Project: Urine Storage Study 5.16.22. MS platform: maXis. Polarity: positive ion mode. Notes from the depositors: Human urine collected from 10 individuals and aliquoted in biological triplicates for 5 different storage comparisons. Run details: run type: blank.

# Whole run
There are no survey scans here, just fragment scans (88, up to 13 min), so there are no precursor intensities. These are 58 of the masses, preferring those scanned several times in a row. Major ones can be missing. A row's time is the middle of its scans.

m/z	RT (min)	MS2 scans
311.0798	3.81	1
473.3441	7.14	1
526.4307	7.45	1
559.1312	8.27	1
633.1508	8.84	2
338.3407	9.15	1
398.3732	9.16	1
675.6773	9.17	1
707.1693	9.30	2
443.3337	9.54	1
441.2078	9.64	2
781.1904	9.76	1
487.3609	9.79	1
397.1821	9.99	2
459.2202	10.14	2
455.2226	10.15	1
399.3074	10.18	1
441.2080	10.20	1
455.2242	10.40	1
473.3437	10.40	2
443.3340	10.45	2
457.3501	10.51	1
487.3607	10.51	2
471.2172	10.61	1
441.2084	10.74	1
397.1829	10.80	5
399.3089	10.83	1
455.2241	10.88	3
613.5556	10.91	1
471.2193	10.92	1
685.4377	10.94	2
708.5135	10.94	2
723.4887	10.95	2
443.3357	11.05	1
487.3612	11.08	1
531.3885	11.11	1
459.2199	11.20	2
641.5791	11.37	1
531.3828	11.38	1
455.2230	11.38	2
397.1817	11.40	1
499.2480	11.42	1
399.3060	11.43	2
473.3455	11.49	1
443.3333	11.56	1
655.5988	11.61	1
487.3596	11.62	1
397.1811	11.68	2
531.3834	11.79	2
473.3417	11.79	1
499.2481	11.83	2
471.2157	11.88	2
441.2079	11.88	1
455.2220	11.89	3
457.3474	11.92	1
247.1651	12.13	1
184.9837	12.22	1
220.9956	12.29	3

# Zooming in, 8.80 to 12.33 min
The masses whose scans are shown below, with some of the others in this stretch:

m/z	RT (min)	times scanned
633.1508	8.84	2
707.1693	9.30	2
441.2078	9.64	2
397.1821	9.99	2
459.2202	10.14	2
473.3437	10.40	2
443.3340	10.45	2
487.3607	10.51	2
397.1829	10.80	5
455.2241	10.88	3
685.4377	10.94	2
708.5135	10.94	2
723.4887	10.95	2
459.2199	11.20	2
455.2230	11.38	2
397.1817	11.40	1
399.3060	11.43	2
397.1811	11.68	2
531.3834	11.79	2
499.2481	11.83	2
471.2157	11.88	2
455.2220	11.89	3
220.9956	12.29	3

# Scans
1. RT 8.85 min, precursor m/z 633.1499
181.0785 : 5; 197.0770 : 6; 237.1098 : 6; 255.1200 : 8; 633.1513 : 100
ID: Reads as siloxane background ion. This scan alone may not settle the call.

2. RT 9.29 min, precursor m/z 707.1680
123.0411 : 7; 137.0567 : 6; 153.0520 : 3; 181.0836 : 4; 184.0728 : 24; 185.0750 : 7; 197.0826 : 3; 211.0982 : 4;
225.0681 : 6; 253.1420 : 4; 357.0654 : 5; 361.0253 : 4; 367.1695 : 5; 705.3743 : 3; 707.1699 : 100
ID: Reads as siloxane background ion. This scan alone may not settle the call.

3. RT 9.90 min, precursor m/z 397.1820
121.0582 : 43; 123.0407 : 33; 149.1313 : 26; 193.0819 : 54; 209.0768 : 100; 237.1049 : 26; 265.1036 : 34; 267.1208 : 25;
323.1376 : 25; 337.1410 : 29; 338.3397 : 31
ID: C18H30NaO8+; most likely C18H30O8 as [M+Na]+. No structure assigned. This scan alone may not settle the call.
Peak formulas, by exact mass:
149.1313 C11H17+
193.0819 C9H14NaO3+
265.1036 C12H18NaO5+ (C6H12O3 lost)

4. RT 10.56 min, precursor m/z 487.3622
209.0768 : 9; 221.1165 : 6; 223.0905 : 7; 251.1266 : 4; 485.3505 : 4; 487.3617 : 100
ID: Best ion formula, uncertain: C27H51O7+.

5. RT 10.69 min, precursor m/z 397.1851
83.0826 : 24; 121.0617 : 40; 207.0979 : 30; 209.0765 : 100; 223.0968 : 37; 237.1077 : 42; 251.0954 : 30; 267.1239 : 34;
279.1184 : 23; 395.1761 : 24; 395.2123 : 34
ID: Best ion formula, uncertain: C18H30NaO8+. This scan alone may not settle the call.
Peak formulas, by exact mass:
121.0617 C6H10NaO+
207.0979 C10H16NaO3+ (C8H14O5 lost)
223.0968 C12H15O4+
237.1077 C11H18NaO4+ (C7H12O4 lost)
267.1239 C14H19O5+
279.1184 C13H20NaO5+ (C5H10O3 lost)

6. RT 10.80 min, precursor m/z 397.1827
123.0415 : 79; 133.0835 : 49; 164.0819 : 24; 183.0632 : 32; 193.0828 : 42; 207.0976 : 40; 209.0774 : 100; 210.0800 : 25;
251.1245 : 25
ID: C18H30NaO8+; most likely C18H30O8 as [M+Na]+. No structure assigned. This scan alone may not settle the call.
Peak formulas, by exact mass:
193.0828 C9H14NaO3+
207.0976 C10H16NaO3+ (C8H14O5 lost)
251.1245 C12H20NaO4+ (C6H10O4 lost)

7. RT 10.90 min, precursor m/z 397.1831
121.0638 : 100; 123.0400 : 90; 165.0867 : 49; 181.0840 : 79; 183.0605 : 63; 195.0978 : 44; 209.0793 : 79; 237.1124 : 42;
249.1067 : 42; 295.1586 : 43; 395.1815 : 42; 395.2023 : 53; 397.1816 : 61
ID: C18H30NaO8+; most likely C18H30O8 as [M+Na]+. No structure assigned. This scan alone may not settle the call.
Peak formulas, by exact mass:
121.0638 C8H9O+
165.0867 C8H14NaO2+
195.0978 C9H16NaO3+
237.1124 C13H17O4+
249.1067 C12H18NaO4+ (C6H12O4 lost)
397.1816 C18H30NaO8+ (precursor)

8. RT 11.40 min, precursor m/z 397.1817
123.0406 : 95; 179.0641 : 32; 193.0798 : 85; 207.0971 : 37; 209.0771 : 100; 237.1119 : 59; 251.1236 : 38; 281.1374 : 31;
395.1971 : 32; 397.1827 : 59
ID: Best ion formula, uncertain: C20H29O8+. This scan alone may not settle the call. Much of the strong signal is not assigned to this ion.

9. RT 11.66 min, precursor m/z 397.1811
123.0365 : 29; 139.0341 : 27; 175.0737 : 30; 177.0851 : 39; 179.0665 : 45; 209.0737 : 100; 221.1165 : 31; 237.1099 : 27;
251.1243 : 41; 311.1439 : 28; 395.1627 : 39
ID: Best ion formula, uncertain: C18H30NaO8+. This scan alone may not settle the call. Much of the strong signal is not assigned to this ion.

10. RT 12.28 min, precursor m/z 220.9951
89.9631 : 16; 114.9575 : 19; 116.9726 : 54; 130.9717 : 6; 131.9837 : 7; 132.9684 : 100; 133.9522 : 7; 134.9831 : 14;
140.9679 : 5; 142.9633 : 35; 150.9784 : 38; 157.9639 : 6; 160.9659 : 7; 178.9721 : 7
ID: Reads as inorganic or metal-containing ion.

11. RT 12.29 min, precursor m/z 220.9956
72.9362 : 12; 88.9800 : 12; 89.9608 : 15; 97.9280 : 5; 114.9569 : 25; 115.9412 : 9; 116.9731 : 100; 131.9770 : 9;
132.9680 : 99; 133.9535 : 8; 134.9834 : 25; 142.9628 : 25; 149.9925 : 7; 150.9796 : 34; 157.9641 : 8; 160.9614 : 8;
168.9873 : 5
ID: Reads as inorganic or metal-containing ion.

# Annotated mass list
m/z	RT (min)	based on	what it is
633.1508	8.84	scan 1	probably a siloxane background ion
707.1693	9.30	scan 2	probably a siloxane background ion
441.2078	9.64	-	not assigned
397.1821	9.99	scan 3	probably C18H30O8 [M+Na]+
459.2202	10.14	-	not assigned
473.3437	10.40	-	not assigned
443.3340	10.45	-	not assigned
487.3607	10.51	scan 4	tentatively C27H51O7+
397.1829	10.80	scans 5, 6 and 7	probably C18H30O8 [M+Na]+
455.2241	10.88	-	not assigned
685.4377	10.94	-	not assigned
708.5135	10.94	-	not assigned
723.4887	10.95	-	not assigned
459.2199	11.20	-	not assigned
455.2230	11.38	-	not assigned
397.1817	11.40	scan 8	tentatively C20H29O8+ (the spectrum may be mixed)
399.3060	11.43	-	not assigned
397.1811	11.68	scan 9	tentatively C18H30NaO8+ (the spectrum may be mixed)
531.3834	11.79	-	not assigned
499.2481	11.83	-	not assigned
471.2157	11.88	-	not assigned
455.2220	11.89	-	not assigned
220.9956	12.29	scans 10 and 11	probably an inorganic or metal-containing ion